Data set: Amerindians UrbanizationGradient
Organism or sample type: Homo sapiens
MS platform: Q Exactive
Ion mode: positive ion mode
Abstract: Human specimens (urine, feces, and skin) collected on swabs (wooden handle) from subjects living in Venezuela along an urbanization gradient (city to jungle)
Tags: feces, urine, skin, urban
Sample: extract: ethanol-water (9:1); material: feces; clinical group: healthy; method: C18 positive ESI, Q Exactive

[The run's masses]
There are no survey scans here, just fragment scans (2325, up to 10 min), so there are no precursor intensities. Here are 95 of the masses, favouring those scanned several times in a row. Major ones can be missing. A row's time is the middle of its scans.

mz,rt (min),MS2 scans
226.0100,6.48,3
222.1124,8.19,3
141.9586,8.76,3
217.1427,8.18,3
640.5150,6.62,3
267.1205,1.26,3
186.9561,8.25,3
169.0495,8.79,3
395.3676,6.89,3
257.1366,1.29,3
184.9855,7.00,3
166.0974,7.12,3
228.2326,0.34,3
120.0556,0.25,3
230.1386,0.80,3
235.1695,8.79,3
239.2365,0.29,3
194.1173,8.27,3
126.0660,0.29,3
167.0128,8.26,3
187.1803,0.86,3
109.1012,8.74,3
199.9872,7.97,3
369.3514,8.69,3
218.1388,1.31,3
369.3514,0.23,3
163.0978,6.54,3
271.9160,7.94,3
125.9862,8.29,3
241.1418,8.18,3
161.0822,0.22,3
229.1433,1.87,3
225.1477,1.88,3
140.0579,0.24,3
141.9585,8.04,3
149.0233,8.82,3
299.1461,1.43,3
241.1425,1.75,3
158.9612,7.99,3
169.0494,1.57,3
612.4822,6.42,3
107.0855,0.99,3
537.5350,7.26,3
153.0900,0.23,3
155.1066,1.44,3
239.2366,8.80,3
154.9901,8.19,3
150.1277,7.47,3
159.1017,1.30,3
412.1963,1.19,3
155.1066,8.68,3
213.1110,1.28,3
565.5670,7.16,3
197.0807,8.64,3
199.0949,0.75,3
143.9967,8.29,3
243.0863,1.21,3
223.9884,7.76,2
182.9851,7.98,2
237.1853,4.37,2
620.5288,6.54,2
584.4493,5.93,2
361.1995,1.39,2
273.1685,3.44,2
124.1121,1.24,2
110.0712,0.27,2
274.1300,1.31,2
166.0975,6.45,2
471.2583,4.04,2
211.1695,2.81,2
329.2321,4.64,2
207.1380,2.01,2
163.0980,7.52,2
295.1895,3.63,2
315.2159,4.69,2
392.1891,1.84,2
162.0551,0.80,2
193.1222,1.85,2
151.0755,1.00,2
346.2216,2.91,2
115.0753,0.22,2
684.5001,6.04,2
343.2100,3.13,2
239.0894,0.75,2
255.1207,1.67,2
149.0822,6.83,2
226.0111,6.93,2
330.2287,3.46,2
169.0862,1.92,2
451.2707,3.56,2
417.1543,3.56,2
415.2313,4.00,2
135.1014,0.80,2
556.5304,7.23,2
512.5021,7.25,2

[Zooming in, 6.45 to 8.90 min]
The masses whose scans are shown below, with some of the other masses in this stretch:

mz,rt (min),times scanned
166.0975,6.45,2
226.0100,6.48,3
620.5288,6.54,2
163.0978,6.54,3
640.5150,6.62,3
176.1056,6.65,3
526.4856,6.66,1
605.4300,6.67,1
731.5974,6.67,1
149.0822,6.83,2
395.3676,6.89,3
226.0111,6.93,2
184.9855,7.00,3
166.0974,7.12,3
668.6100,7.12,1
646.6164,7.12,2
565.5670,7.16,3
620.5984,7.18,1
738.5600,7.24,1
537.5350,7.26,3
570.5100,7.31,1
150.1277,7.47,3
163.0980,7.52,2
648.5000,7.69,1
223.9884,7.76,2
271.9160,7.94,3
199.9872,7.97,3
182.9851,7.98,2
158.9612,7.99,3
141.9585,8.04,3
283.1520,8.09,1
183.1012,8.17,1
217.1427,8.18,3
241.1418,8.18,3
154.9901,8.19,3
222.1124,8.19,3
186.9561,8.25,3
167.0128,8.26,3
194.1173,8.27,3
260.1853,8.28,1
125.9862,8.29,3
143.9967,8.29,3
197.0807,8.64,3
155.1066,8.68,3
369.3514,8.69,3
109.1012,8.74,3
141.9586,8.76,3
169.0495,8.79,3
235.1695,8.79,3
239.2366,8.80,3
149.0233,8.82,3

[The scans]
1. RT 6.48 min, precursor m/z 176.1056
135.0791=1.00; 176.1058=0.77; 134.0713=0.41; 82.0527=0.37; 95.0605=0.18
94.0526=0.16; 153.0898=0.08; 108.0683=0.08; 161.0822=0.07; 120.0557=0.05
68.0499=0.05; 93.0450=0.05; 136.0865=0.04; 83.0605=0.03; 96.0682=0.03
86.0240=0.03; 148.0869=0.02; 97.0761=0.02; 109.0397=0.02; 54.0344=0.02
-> By mass alone: 134.0713 C7H8N3+, 120.0557 C6H6N3+.

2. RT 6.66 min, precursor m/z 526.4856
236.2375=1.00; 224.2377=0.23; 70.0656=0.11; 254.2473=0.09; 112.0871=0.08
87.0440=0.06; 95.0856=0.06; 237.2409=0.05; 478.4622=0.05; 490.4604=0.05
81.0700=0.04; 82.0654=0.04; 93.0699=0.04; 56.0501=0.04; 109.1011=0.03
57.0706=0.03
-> The ion is C32H64NO4+. (p = 0.93).
Assigned peaks:
- 490.4604: C32H60NO2+ loss of 2 H2O
- 478.4622: C31H60NO2+ loss of CH4O2
- 254.2473: C16H32NO+
- 236.2375: C16H30N+
- 224.2377: C15H30N+
- 95.0856: C7H11+
- 87.0440: C4H7O2+
- 81.0700: C6H9+
- 70.0656: C4H8N+

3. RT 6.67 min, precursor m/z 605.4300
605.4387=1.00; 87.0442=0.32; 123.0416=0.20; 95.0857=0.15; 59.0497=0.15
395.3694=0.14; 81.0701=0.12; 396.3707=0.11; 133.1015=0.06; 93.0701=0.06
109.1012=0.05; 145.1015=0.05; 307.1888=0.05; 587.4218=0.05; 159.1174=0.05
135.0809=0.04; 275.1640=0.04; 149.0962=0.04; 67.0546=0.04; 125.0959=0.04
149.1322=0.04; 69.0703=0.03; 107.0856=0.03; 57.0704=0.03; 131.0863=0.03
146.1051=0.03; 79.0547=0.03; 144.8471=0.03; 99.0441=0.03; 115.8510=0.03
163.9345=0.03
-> Losses from the precursor: H2O to 587.4218. By mass alone: 159.1174 C12H15+, 149.1322 C11H17+, 145.1015 C11H13+, 131.0863 C10H11+, 109.1012 C8H13+, 107.0856 C8H11+, 95.0857 C7H11+, 93.0701 C7H9+, 87.0442 C4H7O2+, 81.0701 C6H9+, 79.0547 C6H7+, 69.0703 C5H9+, 67.0546 C5H7+, 59.0497 C3H7O+, 57.0704 C4H9+.

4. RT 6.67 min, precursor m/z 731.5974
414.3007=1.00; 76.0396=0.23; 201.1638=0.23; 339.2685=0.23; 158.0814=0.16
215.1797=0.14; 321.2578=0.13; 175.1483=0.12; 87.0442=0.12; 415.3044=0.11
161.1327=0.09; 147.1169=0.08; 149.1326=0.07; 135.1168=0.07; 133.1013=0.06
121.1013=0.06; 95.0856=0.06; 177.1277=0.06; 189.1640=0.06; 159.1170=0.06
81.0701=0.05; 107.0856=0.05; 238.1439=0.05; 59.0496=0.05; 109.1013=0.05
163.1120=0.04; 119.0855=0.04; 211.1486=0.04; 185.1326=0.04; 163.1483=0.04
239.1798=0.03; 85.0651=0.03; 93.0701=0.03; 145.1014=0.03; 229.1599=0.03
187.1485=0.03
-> C44H79N2O6+; most likely C44H75NO6 as [M+NH4]+. No structure assigned. (p = 0.92). Likely class: Steroids and steroid derivatives.
Assigned peaks:
- 414.3007: C26H40NO3+
- 339.2685: C24H35O+
- 321.2578: C24H33+
- 238.1439: C13H20NO3+
- 215.1797: C16H23+
- 201.1638: C15H21+
- 189.1640: C14H21+
- 177.1277: C12H17O+
- 175.1483: C13H19+
- 163.1120: C11H15O+
- 161.1327: C12H17+
- 159.1170: C12H15+
- 158.0814: C7H12NO3+
- 149.1326: C11H17+
- 147.1169: C11H15+
- 135.1168: C10H15+
- 119.0855: C9H11+
- 109.1013: C8H13+
- 107.0856: C8H11+
- 95.0856: C7H11+
- 87.0442: C4H7O2+
- 81.0701: C6H9+
- 76.0396: C2H6NO2+
- 59.0496: C3H7O+
Chance of each structure for C44H75NO6 [M+NH4]+:
- CCCCCCCCC=CCCCCCCCC(=O)OC1CCC2(C)C(C1)CC(O)C1C2CCC2(C)C(C(C)CCC(=O)NCC(=O)O)CCC12 (in silico) 0.11
- CCCCCCCCC=CCCCCCCCC(=O)OC1CCC2(C)C(CCC3C2CC(O)C2(C)C(C(C)CCC(=O)NCC(=O)O)CCC32)C1 (in silico) 0.04
- CCCCCCC(O)CC=CCCCCCCCC(=O)OC1CC2C(CCC3CCCCC32C)C2CCC(C(C)CCC(=O)NCC(=O)O)C12C (in silico) 0.03
- other 0.82

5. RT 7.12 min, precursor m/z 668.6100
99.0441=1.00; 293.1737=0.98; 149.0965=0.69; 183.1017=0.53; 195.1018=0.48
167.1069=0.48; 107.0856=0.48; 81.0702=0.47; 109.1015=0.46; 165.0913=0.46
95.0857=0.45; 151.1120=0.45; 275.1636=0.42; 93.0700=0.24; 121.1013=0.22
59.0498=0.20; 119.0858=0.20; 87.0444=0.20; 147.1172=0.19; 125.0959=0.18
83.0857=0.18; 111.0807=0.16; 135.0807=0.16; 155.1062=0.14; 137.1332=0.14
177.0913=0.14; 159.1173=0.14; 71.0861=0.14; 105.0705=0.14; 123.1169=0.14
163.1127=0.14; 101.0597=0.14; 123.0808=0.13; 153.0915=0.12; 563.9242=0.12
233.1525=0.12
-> By mass alone: 163.1127 C11H15O+, 159.1173 C12H15+, 151.1120 C10H15O+, 147.1172 C11H15+, 137.1332 C10H17+, 123.1169 C9H15+, 119.0858 C9H11+, 111.0807 C7H11O+, 109.1015 C8H13+, 107.0856 C8H11+, 105.0705 C8H9+, 95.0857 C7H11+, 93.0700 C7H9+, 87.0444 C4H7O2+, 83.0857 C6H11+, 81.0702 C6H9+, 71.0861 C5H11+, 59.0498 C3H7O+.

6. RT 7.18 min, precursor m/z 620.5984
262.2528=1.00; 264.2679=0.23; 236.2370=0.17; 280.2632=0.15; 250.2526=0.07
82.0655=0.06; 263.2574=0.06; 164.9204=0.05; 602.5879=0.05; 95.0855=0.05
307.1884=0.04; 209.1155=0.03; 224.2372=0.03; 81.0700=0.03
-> C40H78NO3+; most likely C40H77NO3 as [M+H]+. No structure assigned. (p = 0.95).
Assigned peaks:
- 602.5879: C40H76NO2+ loss of H2O
- 280.2632: C18H34NO+
- 264.2679: C18H34N+
- 262.2528: C18H32N+
- 250.2526: C17H32N+
- 236.2370: C16H30N+
- 95.0855: C7H11+
- 82.0655: C5H8N+

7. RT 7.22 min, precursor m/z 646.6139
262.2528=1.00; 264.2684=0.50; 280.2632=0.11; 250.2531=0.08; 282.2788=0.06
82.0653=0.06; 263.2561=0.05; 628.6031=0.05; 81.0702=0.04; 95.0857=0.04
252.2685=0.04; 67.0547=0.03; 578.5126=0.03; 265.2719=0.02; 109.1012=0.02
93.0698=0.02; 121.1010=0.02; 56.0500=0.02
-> Fragments are those of a ceramide. Mass fits Cer 42:3;O2, C42H79NO3, as [M+H]+.
Assigned peaks:
- 628.6031: C42H78NO2+ loss of H2O
- 282.2788: C18H36NO+
- 280.2632: C18H34NO+
- 264.2684: C18H34N+
- 262.2528: C18H32N+
- 250.2531: C17H32N+
- 95.0857: C7H11+
- 82.0653: C5H8N+
- 81.0702: C6H9+

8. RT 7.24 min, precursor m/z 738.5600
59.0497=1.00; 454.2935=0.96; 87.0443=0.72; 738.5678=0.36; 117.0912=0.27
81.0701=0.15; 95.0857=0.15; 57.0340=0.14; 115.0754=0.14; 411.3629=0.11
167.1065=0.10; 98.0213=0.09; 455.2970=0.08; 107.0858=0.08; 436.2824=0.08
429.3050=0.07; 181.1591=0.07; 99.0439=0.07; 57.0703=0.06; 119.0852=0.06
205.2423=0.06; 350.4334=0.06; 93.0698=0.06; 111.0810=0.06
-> By mass alone: 119.0852 C9H11+, 117.0912 C6H13O2+, 111.0810 C7H11O+, 107.0858 C8H11+, 95.0857 C7H11+, 93.0698 C7H9+, 87.0443 C4H7O2+, 81.0701 C6H9+, 59.0497 C3H7O+, 57.0703 C4H9+, 57.0340 C3H5O+.

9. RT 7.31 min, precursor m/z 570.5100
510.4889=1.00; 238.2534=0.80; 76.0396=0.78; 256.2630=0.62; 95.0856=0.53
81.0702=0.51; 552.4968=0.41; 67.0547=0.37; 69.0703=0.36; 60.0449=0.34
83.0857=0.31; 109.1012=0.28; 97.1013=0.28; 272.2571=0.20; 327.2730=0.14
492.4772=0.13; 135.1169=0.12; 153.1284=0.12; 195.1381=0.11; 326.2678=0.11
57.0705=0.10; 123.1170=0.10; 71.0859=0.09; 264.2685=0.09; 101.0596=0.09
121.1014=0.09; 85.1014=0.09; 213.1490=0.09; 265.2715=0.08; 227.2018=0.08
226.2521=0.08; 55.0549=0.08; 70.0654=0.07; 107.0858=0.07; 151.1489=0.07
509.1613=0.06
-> The ion is C34H68NO5+. (p = 1.00).
Assigned peaks:
- 552.4968: C34H66NO4+ loss of H2O
- 510.4889: C32H64NO3+ loss of C2H4O2
- 492.4772: C32H62NO2+ loss of C2H6O3
- 326.2678: C19H36NO3+
- 264.2685: C18H34N+
- 256.2630: C16H34NO+
- 238.2534: C16H32N+
- 227.2018: C14H27O2+
- 226.2521: C15H32N+
- 213.1490: C12H21O3+
- 195.1381: C12H19O2+
- 153.1284: C10H17O+
- 151.1489: C11H19+
- 135.1169: C10H15+
- 123.1170: C9H15+
- 109.1012: C8H13+
- 107.0858: C8H11+
- 101.0596: C5H9O2+
- 97.1013: C7H13+
- 95.0856: C7H11+
- 85.1014: C6H13+
- 83.0857: C6H11+
- 81.0702: C6H9+
- 76.0396: C2H6NO2+
- 71.0859: C5H11+
- 70.0654: C4H8N+
- 69.0703: C5H9+
- 67.0547: C5H7+
- 60.0449: C2H6NO+
- 57.0705: C4H9+
- 55.0549: C4H7+

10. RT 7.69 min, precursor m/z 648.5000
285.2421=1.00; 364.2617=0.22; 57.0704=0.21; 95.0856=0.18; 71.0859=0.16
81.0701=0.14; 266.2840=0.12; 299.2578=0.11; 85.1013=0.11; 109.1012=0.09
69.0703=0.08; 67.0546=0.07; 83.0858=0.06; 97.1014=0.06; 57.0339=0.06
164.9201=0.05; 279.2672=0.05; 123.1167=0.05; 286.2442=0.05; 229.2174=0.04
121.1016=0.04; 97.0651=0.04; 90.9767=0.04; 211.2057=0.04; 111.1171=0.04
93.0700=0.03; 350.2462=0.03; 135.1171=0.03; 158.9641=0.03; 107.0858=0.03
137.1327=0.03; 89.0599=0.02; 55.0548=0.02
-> C35H71NO7P+; most likely C35H70NO7P as [M+H]+. No structure assigned. (p = 0.97). Likely class: Glycerophospholipids.
Assigned peaks:
- 364.2617: C18H39NO4P+
- 299.2578: C18H35O3+
- 285.2421: C17H33O3+
- 279.2672: C19H35O+
- 266.2840: C18H36N+
- 229.2174: C14H29O2+
- 123.1167: C9H15+
- 109.1012: C8H13+
- 97.1014: C7H13+
- 97.0651: C6H9O+
- 95.0856: C7H11+
- 85.1013: C6H13+
- 83.0858: C6H11+
- 81.0701: C6H9+
- 71.0859: C5H11+
- 69.0703: C5H9+
- 67.0546: C5H7+
- 57.0704: C4H9+
- 57.0339: C3H5O+

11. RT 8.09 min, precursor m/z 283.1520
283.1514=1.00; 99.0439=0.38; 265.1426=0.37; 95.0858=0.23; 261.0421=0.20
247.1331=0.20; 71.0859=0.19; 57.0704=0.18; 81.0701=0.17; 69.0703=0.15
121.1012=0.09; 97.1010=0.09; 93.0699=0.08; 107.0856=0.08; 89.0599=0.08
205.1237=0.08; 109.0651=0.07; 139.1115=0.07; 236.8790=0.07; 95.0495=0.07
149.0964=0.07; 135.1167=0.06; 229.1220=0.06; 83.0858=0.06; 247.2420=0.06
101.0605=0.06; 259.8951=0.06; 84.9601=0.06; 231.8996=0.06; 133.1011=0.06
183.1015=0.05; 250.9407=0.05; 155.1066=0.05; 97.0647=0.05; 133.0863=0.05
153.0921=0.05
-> The ion is C13H24NaO5+. Another ion of the same compound would help confirm this. (p = 0.93).
Assigned peaks:
- 283.1514: C13H24NaO5+ precursor
- 265.1426: C13H22NaO4+ loss of H2O
- 183.1015: C10H15O3+
- 155.1066: C9H15O2+ loss of C4H9NaO3
- 153.0921: C9H13O2+
- 139.1115: C9H15O+ loss of C4H9NaO4
- 135.1167: C10H15+
- 109.0651: C7H9O+
- 107.0856: C8H11+
- 101.0605: C5H9O2+ loss of C8H15NaO3
- 99.0439: C5H7O2+ loss of C8H17NaO3
- 97.1010: C7H13+ loss of C6H11NaO5
- 97.0647: C6H9O+ loss of C7H15NaO4
- 95.0858: C7H11+ loss of C6H13NaO5
- 95.0495: C6H7O+
- 93.0699: C7H9+
- 89.0599: C4H9O2+ loss of C9H15NaO3
- 83.0858: C6H11+
- 81.0701: C6H9+
- 71.0859: C5H11+
- 69.0703: C5H9+
- 57.0704: C4H9+

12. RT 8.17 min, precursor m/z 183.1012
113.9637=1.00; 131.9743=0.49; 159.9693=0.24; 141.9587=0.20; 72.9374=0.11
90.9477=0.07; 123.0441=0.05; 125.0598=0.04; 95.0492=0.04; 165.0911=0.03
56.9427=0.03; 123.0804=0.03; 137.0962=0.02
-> Reads as inorganic or metal-containing ion. (p = 0.80)

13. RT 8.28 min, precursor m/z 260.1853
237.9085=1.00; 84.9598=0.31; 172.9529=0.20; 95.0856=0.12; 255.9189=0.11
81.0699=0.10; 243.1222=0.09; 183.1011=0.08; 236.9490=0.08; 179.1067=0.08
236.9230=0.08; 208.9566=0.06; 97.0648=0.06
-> By mass alone: 95.0856 C7H11+, 81.0699 C6H9+.

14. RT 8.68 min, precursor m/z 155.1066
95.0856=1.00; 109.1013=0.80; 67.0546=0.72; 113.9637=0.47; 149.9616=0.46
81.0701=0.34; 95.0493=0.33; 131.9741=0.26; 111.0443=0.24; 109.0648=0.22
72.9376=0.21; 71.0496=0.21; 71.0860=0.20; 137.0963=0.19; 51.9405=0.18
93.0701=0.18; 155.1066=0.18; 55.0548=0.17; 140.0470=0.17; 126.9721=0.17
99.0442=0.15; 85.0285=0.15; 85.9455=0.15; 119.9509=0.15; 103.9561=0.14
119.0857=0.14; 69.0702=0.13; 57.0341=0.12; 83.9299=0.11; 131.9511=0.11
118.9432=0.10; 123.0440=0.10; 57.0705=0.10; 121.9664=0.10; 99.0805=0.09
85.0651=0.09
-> The ion is C9H15O2+. (p = 1.00).
Assigned peaks:
- 155.1066: C9H15O2+ precursor
- 137.0963: C9H13O+ loss of H2O
- 119.0857: C9H11+ loss of 2 H2O
- 111.0443: C6H7O2+ loss of C3H8
- 109.1013: C8H13+ loss of CH2O2
- 109.0648: C7H9O+ loss of C2H6O
- 99.0805: C6H11O+ loss of C3H4O
- 99.0442: C5H7O2+ loss of C4H8
- 95.0856: C7H11+ loss of C2H4O2
- 95.0493: C6H7O+ loss of C3H8O
- 93.0701: C7H9+ loss of C2H6O2
- 85.0651: C5H9O+ loss of C4H6O
- 85.0285: C4H5O2+ loss of C5H10
- 81.0701: C6H9+ loss of C3H6O2
- 71.0860: C5H11+ loss of C4H4O2
- 71.0496: C4H7O+ loss of C5H8O
- 69.0702: C5H9+ loss of C4H6O2
- 67.0546: C5H7+ loss of C4H8O2
- 57.0705: C4H9+ loss of C5H6O2
- 57.0341: C3H5O+ loss of C6H10O
- 55.0548: C4H7+ loss of C5H8O2
Chance of each structure:
- 5-pentyl-3H-furan-2-one, CCCCCC1=CCC(=O)O1 as [M+H]+ 0.05
- 4-oxononanoic acid, CCCCCC(=O)CCC(=O)O as [M+H-H2O]+ 0.05
- other 0.90

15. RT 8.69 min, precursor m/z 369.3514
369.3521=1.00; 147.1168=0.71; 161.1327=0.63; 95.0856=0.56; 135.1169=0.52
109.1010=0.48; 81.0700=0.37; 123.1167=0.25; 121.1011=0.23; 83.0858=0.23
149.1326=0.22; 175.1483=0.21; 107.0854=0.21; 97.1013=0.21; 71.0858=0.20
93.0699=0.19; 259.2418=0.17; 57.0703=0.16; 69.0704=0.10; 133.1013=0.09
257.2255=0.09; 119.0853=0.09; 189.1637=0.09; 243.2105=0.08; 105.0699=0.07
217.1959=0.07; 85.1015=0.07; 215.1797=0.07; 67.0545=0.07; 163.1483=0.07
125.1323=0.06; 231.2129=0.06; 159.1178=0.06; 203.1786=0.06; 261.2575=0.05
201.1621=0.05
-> The ion is C27H45+. (p = 1.00). Likely class: Steroids and steroid derivatives.
Assigned peaks:
- 369.3521: C27H45+ precursor
- 261.2575: C19H33+ loss of C8H12
- 259.2418: C19H31+ loss of C8H14
- 257.2255: C19H29+ loss of C8H16
- 243.2105: C18H27+ loss of C9H18
- 217.1959: C16H25+ loss of C11H20
- 215.1797: C16H23+ loss of C11H22
- 203.1786: C15H23+ loss of C12H22
- 189.1637: C14H21+ loss of C13H24
- 175.1483: C13H19+ loss of C14H26
- 163.1483: C12H19+
- 161.1327: C12H17+
- 159.1178: C12H15+
- 149.1326: C11H17+
- 147.1168: C11H15+
- 135.1169: C10H15+
- 125.1323: C9H17+
- 123.1167: C9H15+
- 119.0853: C9H11+
- 109.1010: C8H13+
- 107.0854: C8H11+
- 105.0699: C8H9+
- 97.1013: C7H13+
- 95.0856: C7H11+
- 93.0699: C7H9+
- 85.1015: C6H13+
- 83.0858: C6H11+
- 81.0700: C6H9+
- 71.0858: C5H11+
- 69.0704: C5H9+
- 67.0545: C5H7+
- 57.0703: C4H9+

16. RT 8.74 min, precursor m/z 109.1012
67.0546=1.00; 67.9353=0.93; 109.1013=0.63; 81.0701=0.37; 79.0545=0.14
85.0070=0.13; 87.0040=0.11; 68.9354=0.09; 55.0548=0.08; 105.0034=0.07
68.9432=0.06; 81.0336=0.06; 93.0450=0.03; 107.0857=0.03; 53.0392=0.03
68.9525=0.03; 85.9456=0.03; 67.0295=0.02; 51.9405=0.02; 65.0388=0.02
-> The ion is C8H13+. (p = 0.98).
Assigned peaks:
- 109.1013: C8H13+ precursor
- 81.0701: C6H9+ loss of C2H4
- 79.0545: C6H7+ loss of C2H6
- 67.0546: C5H7+ loss of C3H6
- 55.0548: C4H7+ loss of C4H6
Chance of each structure for C8H12 [M+H]+:
- 4-Vinylcyclohexene, C=CC1CC=CCC1 0.06
- 1,3-Octadiene, C1=CCCCCC=C1 0.04
- other 0.90

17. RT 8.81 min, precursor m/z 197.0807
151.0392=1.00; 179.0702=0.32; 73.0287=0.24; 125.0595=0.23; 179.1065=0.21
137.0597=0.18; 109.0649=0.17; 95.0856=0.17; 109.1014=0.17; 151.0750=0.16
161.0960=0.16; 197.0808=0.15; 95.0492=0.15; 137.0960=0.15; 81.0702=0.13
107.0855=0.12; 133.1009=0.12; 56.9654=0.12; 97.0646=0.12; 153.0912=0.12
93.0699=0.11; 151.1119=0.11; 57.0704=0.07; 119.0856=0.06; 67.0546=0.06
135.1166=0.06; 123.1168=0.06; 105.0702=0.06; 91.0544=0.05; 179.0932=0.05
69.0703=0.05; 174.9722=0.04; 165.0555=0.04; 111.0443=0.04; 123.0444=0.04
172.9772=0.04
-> C10H13O4+; most likely C10H12O4 as [M+H]+. No structure assigned. (p = 0.88).
Assigned peaks:
- 197.0808: C10H13O4+ precursor
- 179.0702: C10H11O3+ loss of H2O
- 165.0555: C9H9O3+ loss of CH4O
- 153.0912: C9H13O2+ loss of CO2
- 151.0750: C9H11O2+ loss of CH2O2
- 151.0392: C8H7O3+ loss of C2H6O
- 137.0597: C8H9O2+ loss of C2H4O2
- 125.0595: C7H9O2+ loss of C3H4O2
- 119.0856: C9H11+ loss of CH2O4
- 111.0443: C6H7O2+ loss of C4H6O2
- 109.1014: C8H13+ loss of C2O4
- 109.0649: C7H9O+ loss of C3H4O3
- 107.0855: C8H11+ loss of C2H2O4
- 105.0702: C8H9+ loss of C2H4O4
- 97.0646: C6H9O+ loss of C4H4O3
- 95.0856: C7H11+ loss of C3H2O4
- 95.0492: C6H7O+ loss of C4H6O3
- 93.0699: C7H9+ loss of C3H4O4
- 91.0544: C7H7+ loss of C3H6O4
- 81.0702: C6H9+ loss of C4H4O4
- 73.0287: C3H5O2+ loss of C7H8O2
- 69.0703: C5H9+ loss of C5H4O4
- 67.0546: C5H7+ loss of C5H6O4
- 57.0704: C4H9+ loss of C6H4O4

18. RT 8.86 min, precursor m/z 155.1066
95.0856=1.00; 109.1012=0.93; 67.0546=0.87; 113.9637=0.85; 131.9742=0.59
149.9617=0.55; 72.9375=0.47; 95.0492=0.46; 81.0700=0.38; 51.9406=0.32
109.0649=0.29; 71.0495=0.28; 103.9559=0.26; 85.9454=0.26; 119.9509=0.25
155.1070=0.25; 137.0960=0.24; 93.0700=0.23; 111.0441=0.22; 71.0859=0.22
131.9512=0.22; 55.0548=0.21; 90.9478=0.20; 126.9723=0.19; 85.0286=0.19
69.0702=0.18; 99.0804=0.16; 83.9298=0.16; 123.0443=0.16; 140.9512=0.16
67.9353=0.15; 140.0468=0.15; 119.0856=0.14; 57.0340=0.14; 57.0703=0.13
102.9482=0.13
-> The ion is C9H15O2+. (p = 1.00).
Assigned peaks:
- 155.1070: C9H15O2+ precursor
- 137.0960: C9H13O+ loss of H2O
- 119.0856: C9H11+ loss of 2 H2O
- 111.0441: C6H7O2+ loss of C3H8
- 109.1012: C8H13+ loss of CH2O2
- 109.0649: C7H9O+ loss of C2H6O
- 99.0804: C6H11O+ loss of C3H4O
- 95.0856: C7H11+ loss of C2H4O2
- 95.0492: C6H7O+ loss of C3H8O
- 93.0700: C7H9+ loss of C2H6O2
- 85.0286: C4H5O2+ loss of C5H10
- 81.0700: C6H9+ loss of C3H6O2
- 71.0859: C5H11+ loss of C4H4O2
- 71.0495: C4H7O+ loss of C5H8O
- 69.0702: C5H9+ loss of C4H6O2
- 67.0546: C5H7+ loss of C4H8O2
- 57.0703: C4H9+ loss of C5H6O2
- 57.0340: C3H5O+ loss of C6H10O
- 55.0548: C4H7+ loss of C5H8O2
Chance of each structure:
- 5-pentyl-3H-furan-2-one, CCCCCC1=CCC(=O)O1 as [M+H]+ 0.05
- 4-oxononanoic acid, CCCCCC(=O)CCC(=O)O as [M+H-H2O]+ 0.05
- other 0.90

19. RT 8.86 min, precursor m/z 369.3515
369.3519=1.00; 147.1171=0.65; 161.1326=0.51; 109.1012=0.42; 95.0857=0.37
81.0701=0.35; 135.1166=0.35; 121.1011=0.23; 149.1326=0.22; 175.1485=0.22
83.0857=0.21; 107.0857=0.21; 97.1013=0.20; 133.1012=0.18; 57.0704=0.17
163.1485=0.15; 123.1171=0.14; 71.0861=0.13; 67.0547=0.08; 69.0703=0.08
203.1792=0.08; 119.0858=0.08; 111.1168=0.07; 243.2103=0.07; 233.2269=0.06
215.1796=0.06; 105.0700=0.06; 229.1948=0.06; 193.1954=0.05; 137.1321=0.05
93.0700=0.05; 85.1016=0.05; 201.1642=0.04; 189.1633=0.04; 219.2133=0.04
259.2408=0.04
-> The ion is C27H45+. (p = 1.00). Likely class: Steroids and steroid derivatives.
Assigned peaks:
- 369.3519: C27H45+ precursor
- 259.2408: C19H31+ loss of C8H14
- 243.2103: C18H27+ loss of C9H18
- 233.2269: C17H29+ loss of C10H16
- 229.1948: C17H25+ loss of C10H20
- 215.1796: C16H23+ loss of C11H22
- 203.1792: C15H23+ loss of C12H22
- 201.1642: C15H21+ loss of C12H24
- 193.1954: C14H25+ loss of C13H20
- 189.1633: C14H21+ loss of C13H24
- 175.1485: C13H19+ loss of C14H26
- 163.1485: C12H19+
- 161.1326: C12H17+
- 149.1326: C11H17+
- 147.1171: C11H15+
- 137.1321: C10H17+
- 135.1166: C10H15+
- 123.1171: C9H15+
- 119.0858: C9H11+
- 111.1168: C8H15+
- 109.1012: C8H13+
- 107.0857: C8H11+
- 105.0700: C8H9+
- 97.1013: C7H13+
- 95.0857: C7H11+
- 93.0700: C7H9+
- 85.1016: C6H13+
- 83.0857: C6H11+
- 81.0701: C6H9+
- 71.0861: C5H11+
- 69.0703: C5H9+
- 67.0547: C5H7+
- 57.0704: C4H9+

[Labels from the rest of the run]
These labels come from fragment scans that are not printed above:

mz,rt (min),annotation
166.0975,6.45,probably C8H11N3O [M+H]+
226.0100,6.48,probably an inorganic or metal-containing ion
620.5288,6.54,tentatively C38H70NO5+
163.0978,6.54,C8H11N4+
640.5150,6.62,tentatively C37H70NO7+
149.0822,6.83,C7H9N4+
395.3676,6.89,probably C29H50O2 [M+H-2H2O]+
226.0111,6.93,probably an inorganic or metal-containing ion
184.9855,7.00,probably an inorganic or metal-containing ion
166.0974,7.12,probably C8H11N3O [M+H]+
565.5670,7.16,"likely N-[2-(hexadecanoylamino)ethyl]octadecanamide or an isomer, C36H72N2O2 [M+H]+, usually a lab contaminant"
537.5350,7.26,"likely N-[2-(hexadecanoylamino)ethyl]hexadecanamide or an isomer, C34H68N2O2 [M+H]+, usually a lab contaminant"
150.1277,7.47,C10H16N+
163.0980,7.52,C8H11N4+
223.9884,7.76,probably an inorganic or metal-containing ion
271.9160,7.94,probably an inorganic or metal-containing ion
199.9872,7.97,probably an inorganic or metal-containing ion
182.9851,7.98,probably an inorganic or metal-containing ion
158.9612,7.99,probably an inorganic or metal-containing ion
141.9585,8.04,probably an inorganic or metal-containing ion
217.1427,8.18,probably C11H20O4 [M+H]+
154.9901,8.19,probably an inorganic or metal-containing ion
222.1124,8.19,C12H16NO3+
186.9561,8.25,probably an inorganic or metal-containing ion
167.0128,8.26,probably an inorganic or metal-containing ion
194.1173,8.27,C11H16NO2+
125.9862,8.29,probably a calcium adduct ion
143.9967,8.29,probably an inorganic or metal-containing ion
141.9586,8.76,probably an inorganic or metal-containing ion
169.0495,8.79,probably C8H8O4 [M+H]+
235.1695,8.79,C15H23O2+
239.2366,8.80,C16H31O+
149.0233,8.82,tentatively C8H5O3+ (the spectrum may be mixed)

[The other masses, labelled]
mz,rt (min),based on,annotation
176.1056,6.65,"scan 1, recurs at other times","unlabelled (perhaps background, or a peak's tail)"
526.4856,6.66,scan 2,C32H64NO4+
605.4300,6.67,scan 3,unlabelled
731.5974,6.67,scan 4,probably C44H75NO6 [M+NH4]+
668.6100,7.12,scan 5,unlabelled
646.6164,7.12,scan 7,"Cer 42:3;O2, C42H79NO3 [M+H]+"
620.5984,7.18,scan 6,probably C40H77NO3 [M+H]+
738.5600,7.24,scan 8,unlabelled
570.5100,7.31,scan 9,C34H68NO5+
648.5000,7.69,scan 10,probably C35H70NO7P [M+H]+
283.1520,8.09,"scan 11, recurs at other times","probably C13H24NaO5+ (perhaps background, or a peak's tail)"
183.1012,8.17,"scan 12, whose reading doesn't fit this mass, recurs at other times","unlabelled (perhaps background, or a peak's tail)"
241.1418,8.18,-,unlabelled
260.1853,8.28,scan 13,unlabelled
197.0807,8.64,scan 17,probably C10H12O4 [M+H]+
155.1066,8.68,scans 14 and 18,C9H15O2+
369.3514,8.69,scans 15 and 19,C27H45+
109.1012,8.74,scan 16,C8H13+